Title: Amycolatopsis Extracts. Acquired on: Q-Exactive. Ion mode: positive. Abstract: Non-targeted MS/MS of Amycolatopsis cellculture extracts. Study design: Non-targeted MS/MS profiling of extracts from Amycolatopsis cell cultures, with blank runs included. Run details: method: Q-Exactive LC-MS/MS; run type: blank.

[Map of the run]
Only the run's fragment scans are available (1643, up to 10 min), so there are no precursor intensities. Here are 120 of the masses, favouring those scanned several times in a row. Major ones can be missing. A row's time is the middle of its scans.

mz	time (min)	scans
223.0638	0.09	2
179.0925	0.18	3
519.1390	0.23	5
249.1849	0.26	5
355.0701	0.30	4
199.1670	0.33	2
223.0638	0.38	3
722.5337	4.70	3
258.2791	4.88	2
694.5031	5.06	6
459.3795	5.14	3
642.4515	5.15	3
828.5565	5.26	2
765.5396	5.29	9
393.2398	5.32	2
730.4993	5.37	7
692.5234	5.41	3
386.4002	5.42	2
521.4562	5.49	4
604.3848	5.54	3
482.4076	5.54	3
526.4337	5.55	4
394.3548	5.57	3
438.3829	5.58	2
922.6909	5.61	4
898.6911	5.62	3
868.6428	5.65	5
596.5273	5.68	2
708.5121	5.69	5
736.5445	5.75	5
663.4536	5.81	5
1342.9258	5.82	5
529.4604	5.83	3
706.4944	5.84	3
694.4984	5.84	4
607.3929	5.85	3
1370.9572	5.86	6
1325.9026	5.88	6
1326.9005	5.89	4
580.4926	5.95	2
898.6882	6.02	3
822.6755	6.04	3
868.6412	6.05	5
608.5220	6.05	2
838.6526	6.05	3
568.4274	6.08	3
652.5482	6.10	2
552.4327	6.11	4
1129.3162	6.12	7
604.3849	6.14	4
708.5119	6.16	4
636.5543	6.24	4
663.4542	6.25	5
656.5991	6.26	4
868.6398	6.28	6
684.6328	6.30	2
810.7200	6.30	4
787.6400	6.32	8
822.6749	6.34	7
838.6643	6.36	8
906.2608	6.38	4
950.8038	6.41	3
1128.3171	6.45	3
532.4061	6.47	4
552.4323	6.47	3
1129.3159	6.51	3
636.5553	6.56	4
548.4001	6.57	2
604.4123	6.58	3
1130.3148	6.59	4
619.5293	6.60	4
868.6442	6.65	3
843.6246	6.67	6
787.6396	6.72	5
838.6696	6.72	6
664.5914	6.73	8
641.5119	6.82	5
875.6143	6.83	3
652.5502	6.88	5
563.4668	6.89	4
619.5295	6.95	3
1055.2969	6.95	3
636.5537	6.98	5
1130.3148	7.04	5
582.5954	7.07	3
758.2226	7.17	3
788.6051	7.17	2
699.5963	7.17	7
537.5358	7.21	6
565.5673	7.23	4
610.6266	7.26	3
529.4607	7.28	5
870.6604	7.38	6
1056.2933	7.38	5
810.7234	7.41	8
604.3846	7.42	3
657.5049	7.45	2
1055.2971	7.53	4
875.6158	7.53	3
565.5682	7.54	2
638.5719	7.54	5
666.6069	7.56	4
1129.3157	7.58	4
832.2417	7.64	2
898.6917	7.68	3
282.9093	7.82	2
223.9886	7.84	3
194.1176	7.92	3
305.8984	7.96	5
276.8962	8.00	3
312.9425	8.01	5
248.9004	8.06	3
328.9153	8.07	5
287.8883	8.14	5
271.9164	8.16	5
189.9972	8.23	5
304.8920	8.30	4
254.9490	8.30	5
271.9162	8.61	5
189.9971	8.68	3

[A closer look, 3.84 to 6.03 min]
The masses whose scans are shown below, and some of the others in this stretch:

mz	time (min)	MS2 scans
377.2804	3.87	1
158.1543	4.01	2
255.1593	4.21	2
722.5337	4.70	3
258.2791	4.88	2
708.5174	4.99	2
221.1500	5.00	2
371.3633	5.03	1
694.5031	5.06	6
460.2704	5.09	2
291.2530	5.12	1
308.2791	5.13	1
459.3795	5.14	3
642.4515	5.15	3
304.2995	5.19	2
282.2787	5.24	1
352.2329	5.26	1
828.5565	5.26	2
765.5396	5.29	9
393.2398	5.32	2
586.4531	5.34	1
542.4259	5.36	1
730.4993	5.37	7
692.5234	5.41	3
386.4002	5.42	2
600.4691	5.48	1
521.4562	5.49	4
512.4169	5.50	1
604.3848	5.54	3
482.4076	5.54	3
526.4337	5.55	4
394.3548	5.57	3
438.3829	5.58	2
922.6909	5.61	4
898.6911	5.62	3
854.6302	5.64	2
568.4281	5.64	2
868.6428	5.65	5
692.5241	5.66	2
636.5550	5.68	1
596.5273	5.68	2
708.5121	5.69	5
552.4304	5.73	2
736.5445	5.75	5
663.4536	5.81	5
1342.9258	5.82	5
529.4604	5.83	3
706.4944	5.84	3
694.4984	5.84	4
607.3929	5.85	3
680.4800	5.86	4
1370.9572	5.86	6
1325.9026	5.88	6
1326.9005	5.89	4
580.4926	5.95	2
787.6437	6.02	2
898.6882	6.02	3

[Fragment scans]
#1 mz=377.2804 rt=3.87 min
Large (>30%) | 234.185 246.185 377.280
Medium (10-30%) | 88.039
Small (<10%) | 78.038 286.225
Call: Ion C22H37N2O3+, likely [M+H]+ of C22H36N2O3; structure open. Likely class: Carboxylic acids and derivatives.
Annotated peaks: m/z 88.039 C3H6NO2+ | m/z 234.185 C15H24NO+ | m/z 246.185 C16H24NO+ | m/z 377.280 C22H37N2O3+ (precursor)

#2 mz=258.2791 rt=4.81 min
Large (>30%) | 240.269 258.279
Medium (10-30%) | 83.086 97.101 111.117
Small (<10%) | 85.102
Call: Ion C16H36NO+, likely [M+H]+ of C16H35NO; structure open.
Annotated peaks: m/z 83.086 C6H11+ | m/z 85.102 C6H13+ | m/z 97.101 C7H13+ | m/z 111.117 C8H15+ | m/z 240.269 C16H34N+ | m/z 258.279 C16H36NO+ (precursor)
Chance of each structure for C16H35NO [M+H]+: 1-aminohexadecan-2-ol, CCCCCCCCCCCCCCC(O)CN: 30% | something else: 70%

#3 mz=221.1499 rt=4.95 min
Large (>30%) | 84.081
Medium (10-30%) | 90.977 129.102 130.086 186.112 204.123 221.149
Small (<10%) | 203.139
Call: Ion C9H21N2O4+, likely [M+H]+ of C9H20N2O4; structure open. Likely class: Carboxylic acids and derivatives.
Annotated peaks: m/z 84.081 C5H10N+ | m/z 129.102 C6H13N2O+ | m/z 130.086 C6H12NO2+ | m/z 186.112 C9H16NO3+ | m/z 203.139 C9H19N2O3+ | m/z 204.123 C9H18NO4+ | m/z 221.149 C9H21N2O4+ (precursor)
Chance of each structure for C9H20N2O4 [M+H]+: 2,3-dihydroxypropyl (2S)-2,6-diaminohexanoate, NCCCCC(N)C(=O)OCC(O)CO: 17% | something else: 83%

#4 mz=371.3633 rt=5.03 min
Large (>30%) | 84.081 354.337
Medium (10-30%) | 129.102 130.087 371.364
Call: Ion formula probably C22H47N2O2+.
Annotated peaks: m/z 84.081 C5H10N+ | m/z 129.102 C6H13N2O+ | m/z 130.087 C6H12NO2+ | m/z 354.337 C22H44NO2+ | m/z 371.364 C22H47N2O2+ (precursor)

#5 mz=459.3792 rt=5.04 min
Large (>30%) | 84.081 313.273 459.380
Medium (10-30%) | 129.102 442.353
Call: Ion formula probably C25H51N2O5+.
Annotated peaks: m/z 84.081 C5H10N+ | m/z 129.102 C6H13N2O+ | m/z 313.273 C19H37O3+ | m/z 442.353 C25H48NO5+ | m/z 459.380 C25H51N2O5+ (precursor)

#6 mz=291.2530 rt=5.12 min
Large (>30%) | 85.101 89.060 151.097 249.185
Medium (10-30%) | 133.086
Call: Ion C16H35O4+, likely [M+H]+ of C16H34O4; structure open. Likely class: Organooxygen compounds.
Annotated peaks: m/z 85.101 C6H13+ | m/z 151.097 C6H15O4+
Chance of each structure for C16H34O4 [M+H]+: 2-[2-(2-decoxyethoxy)ethoxy]ethanol, CCCCCCCCCCOCCOCCOCCO: 27% | 2-[2-[2-(8-methylnonoxy)ethoxy]ethoxy]ethanol, CC(C)CCCCCCCOCCOCCOCCO: 4% | something else: 69%

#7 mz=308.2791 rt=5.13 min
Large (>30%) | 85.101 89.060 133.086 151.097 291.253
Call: Elutes with scan 6, and the two masses fit one molecule, C16H34O4, as [M+H]+ there and [M+NH4]+ here. [M+NH4]+ of C16H34O4; a weak lead is 2-[2-(2-decoxyethoxy)ethoxy]ethanol, CCCCCCCCCCOCCOCCOCCO or something close to it. Likely class: Organooxygen compounds.
Annotated peaks: m/z 85.101 C6H13+ | m/z 151.097 C6H15O4+ | m/z 291.253 C16H35O4+

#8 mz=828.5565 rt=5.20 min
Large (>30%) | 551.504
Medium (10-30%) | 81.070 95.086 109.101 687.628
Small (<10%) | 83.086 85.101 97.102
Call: Lipid: PI 32:0 (C41H79O13P, [M+NH4]+). Sum composition; the individual chains are not resolved.
Annotated peaks: m/z 81.070 C6H9+ | m/z 83.086 C6H11+ | m/z 85.101 C6H13+ | m/z 95.086 C7H11+ | m/z 97.102 C7H13+ | m/z 109.101 C8H13+ | m/z 551.504 C35H67O4+

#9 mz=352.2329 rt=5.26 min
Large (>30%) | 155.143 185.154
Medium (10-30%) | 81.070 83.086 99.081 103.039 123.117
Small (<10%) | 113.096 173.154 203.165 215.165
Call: Ion C16H34NO7+, likely [M+NH4]+ of C16H30O7; structure open. Likely class: Carboxylic acids and derivatives.
Annotated peaks: m/z 81.070 C6H9+ | m/z 83.086 C6H11+ | m/z 99.081 C6H11O+ | m/z 103.039 C4H7O3+ | m/z 113.096 C7H13O+ | m/z 123.117 C9H15+ | m/z 155.143 C10H19O+ | m/z 173.154 C10H21O2+ | m/z 185.154 C11H21O2+ | m/z 203.165 C11H23O3+ | m/z 215.165 C12H23O3+

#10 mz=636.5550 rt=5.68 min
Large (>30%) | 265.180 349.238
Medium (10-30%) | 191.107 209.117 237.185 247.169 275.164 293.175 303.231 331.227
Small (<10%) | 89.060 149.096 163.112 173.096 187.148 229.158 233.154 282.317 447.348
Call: Ion C39H74NO5+, likely [M+NH4]+ of C39H70O5; structure open. This scan alone may not settle the call.
Annotated peaks: m/z 149.096 C10H13O+ | m/z 163.112 C11H15O+ | m/z 173.096 C12H13O+ | m/z 187.148 C14H19+ | m/z 191.107 C12H15O2+ | m/z 209.117 C12H17O3+ | m/z 229.158 C16H21O+ | m/z 233.154 C15H21O2+ | m/z 237.185 C15H25O2+ | m/z 247.169 C16H23O2+ | m/z 265.180 C16H25O3+ | m/z 275.164 C17H23O3+ | m/z 282.317 C19H40N+ | m/z 293.175 C17H25O4+ | m/z 303.231 C20H31O2+ | m/z 331.227 C21H31O3+ | m/z 349.238 C21H33O4+

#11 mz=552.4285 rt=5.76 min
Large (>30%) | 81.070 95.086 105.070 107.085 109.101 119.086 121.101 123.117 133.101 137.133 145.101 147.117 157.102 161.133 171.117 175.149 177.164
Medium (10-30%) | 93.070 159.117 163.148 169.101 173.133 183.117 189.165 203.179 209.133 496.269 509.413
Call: Low-mass fragments fit 161.133 C12H17+, 159.117 C12H15+, 157.102 C12H13+, 147.117 C11H15+, 123.117 C9H15+, 109.101 C8H13+, 95.086 C7H11+, 93.070 C7H9+, 81.070 C6H9+. Tentative formulas, best first: C32H58NO6+ 0.30.

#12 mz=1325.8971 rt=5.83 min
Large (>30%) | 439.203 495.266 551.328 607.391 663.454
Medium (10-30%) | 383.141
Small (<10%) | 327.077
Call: Likely Tris(2,4-di-tert-butylphenyl)phosphate, CC(C)(C)c1ccc(OP(=O)(Oc2ccc(C(C)(C)C)cc2C(C)(C)C)Oc2ccc(C(C)(C)C)cc2C(C)(C)C)c(C(C)(C)C)c1 (C42H63O4P, [2M+H]+). Another ion of the same compound would help confirm this.

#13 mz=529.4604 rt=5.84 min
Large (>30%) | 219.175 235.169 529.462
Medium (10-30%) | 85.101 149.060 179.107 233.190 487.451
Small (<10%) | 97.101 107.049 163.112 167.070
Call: Ion formula probably C35H61O3+.
Annotated peaks: m/z 85.101 C6H13+ | m/z 97.101 C7H13+ | m/z 107.049 C7H7O+ | m/z 149.060 C9H9O2+ | m/z 163.112 C11H15O+ | m/z 167.070 C9H11O3+ | m/z 179.107 C11H15O2+ | m/z 219.175 C15H23O+ | m/z 233.190 C16H25O+ | m/z 235.169 C15H23O2+ | m/z 487.451 C33H59O2+ | m/z 529.462 C35H61O3+ (precursor)

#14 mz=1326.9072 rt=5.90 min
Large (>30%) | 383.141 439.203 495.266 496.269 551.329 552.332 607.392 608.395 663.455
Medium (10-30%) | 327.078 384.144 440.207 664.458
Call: Ion C72H128NO20+, likely [2M+NH4]+ of C36H62O10; structure open. Another ion of the same compound would help confirm this.
Annotated peaks: m/z 383.141 C29H19O+ | m/z 439.203 C33H27O+ | m/z 495.266 C37H35O+ | m/z 496.269 C29H38NO6+

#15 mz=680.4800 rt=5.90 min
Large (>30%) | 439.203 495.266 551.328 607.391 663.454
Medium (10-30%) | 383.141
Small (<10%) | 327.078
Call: Likely Tris(2,4-di-tert-butylphenyl)phosphate, CC(C)(C)c1ccc(OP(=O)(Oc2ccc(C(C)(C)C)cc2C(C)(C)C)Oc2ccc(C(C)(C)C)cc2C(C)(C)C)c(C(C)(C)C)c1 (C42H63O4P, [M+NH4]+). Likely class: Organic phosphoric acids and derivatives.
Annotated peaks: m/z 383.141 C22H24O4P+ | m/z 439.203 C26H32O4P+ | m/z 495.266 C30H40O4P+ | m/z 551.328 C34H48O4P+ | m/z 607.391 C38H56O4P+ | m/z 663.454 C42H64O4P+
Chance of each structure for C42H63O4P [M+NH4]+: Tris(2,4-di-tert-butylphenyl)phosphate, CC(C)(C)c1ccc(OP(=O)(Oc2ccc(C(C)(C)C)cc2C(C)(C)C)Oc2ccc(C(C)(C)C)cc2C(C)(C)C)c(C(C)(C)C)c1: 84% | something else: 16%

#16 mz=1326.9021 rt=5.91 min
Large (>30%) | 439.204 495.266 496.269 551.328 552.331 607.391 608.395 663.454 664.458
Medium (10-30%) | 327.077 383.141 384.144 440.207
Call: Ion C72H128NO20+, likely [2M+NH4]+ of C36H62O10; structure open. Another ion of the same compound would help confirm this.
Annotated peaks: m/z 383.141 C29H19O+ | m/z 439.204 C33H27O+ | m/z 495.266 C37H35O+ | m/z 496.269 C29H38NO6+

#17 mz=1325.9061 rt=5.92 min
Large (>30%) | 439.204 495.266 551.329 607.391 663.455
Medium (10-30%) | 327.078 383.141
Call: Likely Tris(2,4-di-tert-butylphenyl)phosphate, CC(C)(C)c1ccc(OP(=O)(Oc2ccc(C(C)(C)C)cc2C(C)(C)C)Oc2ccc(C(C)(C)C)cc2C(C)(C)C)c(C(C)(C)C)c1 (C42H63O4P, [2M+H]+). Another ion of the same compound would help confirm this.

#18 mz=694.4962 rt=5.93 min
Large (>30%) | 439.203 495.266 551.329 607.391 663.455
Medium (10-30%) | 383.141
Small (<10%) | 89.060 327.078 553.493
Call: Ion formula probably C36H73NO9P+. This scan alone may not settle the call. Much of the strong signal is not assigned to this ion.

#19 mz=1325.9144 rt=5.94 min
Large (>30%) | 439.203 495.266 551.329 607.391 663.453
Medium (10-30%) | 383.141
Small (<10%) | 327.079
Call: Tentatively Tris(2,4-di-tert-butylphenyl)phosphate, CC(C)(C)c1ccc(OP(=O)(Oc2ccc(C(C)(C)C)cc2C(C)(C)C)Oc2ccc(C(C)(C)C)cc2C(C)(C)C)c(C(C)(C)C)c1 (C42H63O4P, [2M+H]+). Another ion of the same compound would help confirm this.

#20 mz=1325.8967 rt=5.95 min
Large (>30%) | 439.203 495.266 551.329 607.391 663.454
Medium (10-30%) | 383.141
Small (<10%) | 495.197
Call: Likely Tris(2,4-di-tert-butylphenyl)phosphate, CC(C)(C)c1ccc(OP(=O)(Oc2ccc(C(C)(C)C)cc2C(C)(C)C)Oc2ccc(C(C)(C)C)cc2C(C)(C)C)c(C(C)(C)C)c1 (C42H63O4P, [2M+H]+). Another ion of the same compound would help confirm this.

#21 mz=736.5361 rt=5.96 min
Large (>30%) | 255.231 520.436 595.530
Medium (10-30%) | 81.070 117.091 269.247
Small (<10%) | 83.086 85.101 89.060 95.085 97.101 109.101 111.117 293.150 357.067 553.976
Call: Low-mass fragments fit 111.117 C8H15+, 97.101 C7H13+, 89.060 C4H9O2+, 85.101 C6H13+, 83.086 C6H11+, 81.070 C6H9+. Tentative formulas, best first: C42H74NO9+ 0.23.

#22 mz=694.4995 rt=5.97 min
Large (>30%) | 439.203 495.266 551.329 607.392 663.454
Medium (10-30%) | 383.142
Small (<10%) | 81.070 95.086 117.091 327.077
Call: Ion formula probably C36H73NO9P+. This scan alone may not settle the call. Much of the strong signal is not assigned to this ion.

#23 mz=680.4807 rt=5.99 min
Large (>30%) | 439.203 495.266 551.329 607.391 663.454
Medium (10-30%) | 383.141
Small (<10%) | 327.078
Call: Likely Tris(2,4-di-tert-butylphenyl)phosphate, CC(C)(C)c1ccc(OP(=O)(Oc2ccc(C(C)(C)C)cc2C(C)(C)C)Oc2ccc(C(C)(C)C)cc2C(C)(C)C)c(C(C)(C)C)c1 (C42H63O4P, [M+NH4]+). Likely class: Organic phosphoric acids and derivatives.
Annotated peaks: m/z 383.141 C22H24O4P+ | m/z 439.203 C26H32O4P+ | m/z 495.266 C30H40O4P+ | m/z 551.329 C34H48O4P+ | m/z 607.391 C38H56O4P+ | m/z 663.454 C42H64O4P+
Chance of each structure for C42H63O4P [M+NH4]+: Tris(2,4-di-tert-butylphenyl)phosphate, CC(C)(C)c1ccc(OP(=O)(Oc2ccc(C(C)(C)C)cc2C(C)(C)C)Oc2ccc(C(C)(C)C)cc2C(C)(C)C)c(C(C)(C)C)c1: 84% | something else: 16%

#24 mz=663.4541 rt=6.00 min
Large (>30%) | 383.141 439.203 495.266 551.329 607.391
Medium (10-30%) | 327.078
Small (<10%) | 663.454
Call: Appears at about the same time as scan 12, and the two masses fit one molecule, C42H63O4P, as [2M+H]+ there and [M+H]+ here. Tris(2,4-di-tert-butylphenyl)phosphate, C42H63O4P, [M+H]+, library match (level 2). SMILES CC(C)(C)c1ccc(OP(=O)(Oc2ccc(C(C)(C)C)cc2C(C)(C)C)Oc2ccc(C(C)(C)C)cc2C(C)(C)C)c(C(C)(C)C)c1 Isomers are not excluded. Class: Organic acids and derivatives / Organic phosphoric acids and derivatives.
Annotated peaks: m/z 383.141 C22H24O4P+ | m/z 439.203 C26H32O4P+ | m/z 495.266 C30H40O4P+ | m/z 551.329 C34H48O4P+ | m/z 607.391 C38H56O4P+ | m/z 663.454 C42H64O4P+ (precursor)

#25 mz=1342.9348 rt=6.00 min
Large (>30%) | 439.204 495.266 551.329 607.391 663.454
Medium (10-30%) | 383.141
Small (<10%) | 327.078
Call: Comes out with scan 12, and together they fit one molecule, C42H63O4P, as [2M+H]+ there and [2M+NH4]+ here. So this ion is probably C84H130NO8P2+.

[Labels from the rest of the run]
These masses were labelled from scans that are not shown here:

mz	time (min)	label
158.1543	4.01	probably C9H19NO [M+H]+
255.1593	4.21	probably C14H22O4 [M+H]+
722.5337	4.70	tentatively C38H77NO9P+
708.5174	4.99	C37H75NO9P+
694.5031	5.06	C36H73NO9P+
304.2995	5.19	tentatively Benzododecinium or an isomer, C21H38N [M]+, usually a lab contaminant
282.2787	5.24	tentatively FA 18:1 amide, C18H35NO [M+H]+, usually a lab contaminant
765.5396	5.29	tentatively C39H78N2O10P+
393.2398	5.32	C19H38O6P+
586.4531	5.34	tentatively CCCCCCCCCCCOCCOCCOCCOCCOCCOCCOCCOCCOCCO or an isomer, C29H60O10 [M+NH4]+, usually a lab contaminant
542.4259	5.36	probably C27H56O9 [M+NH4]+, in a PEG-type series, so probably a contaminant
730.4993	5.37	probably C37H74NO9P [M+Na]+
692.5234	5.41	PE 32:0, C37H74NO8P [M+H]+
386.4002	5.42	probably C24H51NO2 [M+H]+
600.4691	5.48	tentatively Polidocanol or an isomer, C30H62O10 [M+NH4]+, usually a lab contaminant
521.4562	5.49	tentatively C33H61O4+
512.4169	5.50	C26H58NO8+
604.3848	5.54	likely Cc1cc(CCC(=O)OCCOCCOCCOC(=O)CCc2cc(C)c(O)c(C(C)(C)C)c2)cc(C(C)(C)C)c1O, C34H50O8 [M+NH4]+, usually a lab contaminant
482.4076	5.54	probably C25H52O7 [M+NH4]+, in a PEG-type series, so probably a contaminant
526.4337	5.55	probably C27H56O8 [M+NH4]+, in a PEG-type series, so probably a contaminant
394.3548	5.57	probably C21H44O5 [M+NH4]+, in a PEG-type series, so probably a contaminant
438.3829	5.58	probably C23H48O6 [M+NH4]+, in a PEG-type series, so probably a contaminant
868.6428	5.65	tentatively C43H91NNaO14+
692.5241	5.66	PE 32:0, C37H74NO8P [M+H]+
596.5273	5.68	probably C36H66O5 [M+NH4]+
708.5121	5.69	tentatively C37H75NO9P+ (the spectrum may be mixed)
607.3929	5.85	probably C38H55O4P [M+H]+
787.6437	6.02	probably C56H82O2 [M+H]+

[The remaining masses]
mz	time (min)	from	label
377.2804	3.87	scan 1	probably C22H36N2O3 [M+H]+
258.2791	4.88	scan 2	probably C16H35NO [M+H]+
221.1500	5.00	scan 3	probably C9H20N2O4 [M+H]+
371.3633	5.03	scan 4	tentatively C22H47N2O2+
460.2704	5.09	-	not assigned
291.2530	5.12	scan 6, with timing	probably [M+H]+ of the molecule that gives 308.2791 (tentatively 2-[2-(2-decoxyethoxy)ethoxy]ethanol or an isomer), usually a lab contaminant
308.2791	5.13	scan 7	tentatively 2-[2-(2-decoxyethoxy)ethoxy]ethanol or an isomer, C16H34O4 [M+NH4]+, usually a lab contaminant
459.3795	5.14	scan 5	tentatively C25H51N2O5+
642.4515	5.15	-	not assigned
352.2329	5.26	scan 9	probably C16H30O7 [M+NH4]+
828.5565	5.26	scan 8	PI 32:0, C41H79O13P [M+NH4]+
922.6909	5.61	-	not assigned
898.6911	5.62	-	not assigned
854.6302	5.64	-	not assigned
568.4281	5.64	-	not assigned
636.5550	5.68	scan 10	probably C39H70O5 [M+NH4]+
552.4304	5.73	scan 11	not assigned
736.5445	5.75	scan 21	not assigned
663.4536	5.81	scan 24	putatively Tris(2,4-di-tert-butylphenyl)phosphate, C42H63O4P [M+H]+, usually a lab contaminant
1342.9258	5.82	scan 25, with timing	probably [2M+NH4]+ of the molecule that gives 663.4536 (putatively Tris(2,4-di-tert-butylphenyl)phosphate), usually a lab contaminant
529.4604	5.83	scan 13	tentatively C35H61O3+
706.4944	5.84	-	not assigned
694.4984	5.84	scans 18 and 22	tentatively C36H73NO9P+ (the spectrum may be mixed)
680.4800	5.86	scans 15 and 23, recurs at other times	likely Tris(2,4-di-tert-butylphenyl)phosphate, C42H63O4P [M+NH4]+, usually a lab contaminant (perhaps background, or a peak's tail)
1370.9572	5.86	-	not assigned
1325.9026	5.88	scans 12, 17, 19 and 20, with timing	probably [2M+H]+ of the molecule that gives 663.4536 (putatively Tris(2,4-di-tert-butylphenyl)phosphate), usually a lab contaminant
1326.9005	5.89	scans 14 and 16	probably C36H62O10 [2M+NH4]+
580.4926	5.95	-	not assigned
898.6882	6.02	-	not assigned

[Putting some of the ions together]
- At 5.13 min, 2 masses probably come from one molecule, tentatively 2-[2-(2-decoxyethoxy)ethoxy]ethanol or an isomer (C16H34O4), usually a lab contaminant: 308.2791 [M+NH4]+ and 291.2530 [M+H]+.
- At 5.81 min, 3 masses probably come from one molecule, putatively Tris(2,4-di-tert-butylphenyl)phosphate (C42H63O4P), usually a lab contaminant: 663.4536 [M+H]+, 1325.9026 [2M+H]+ and 1342.9258 [2M+NH4]+.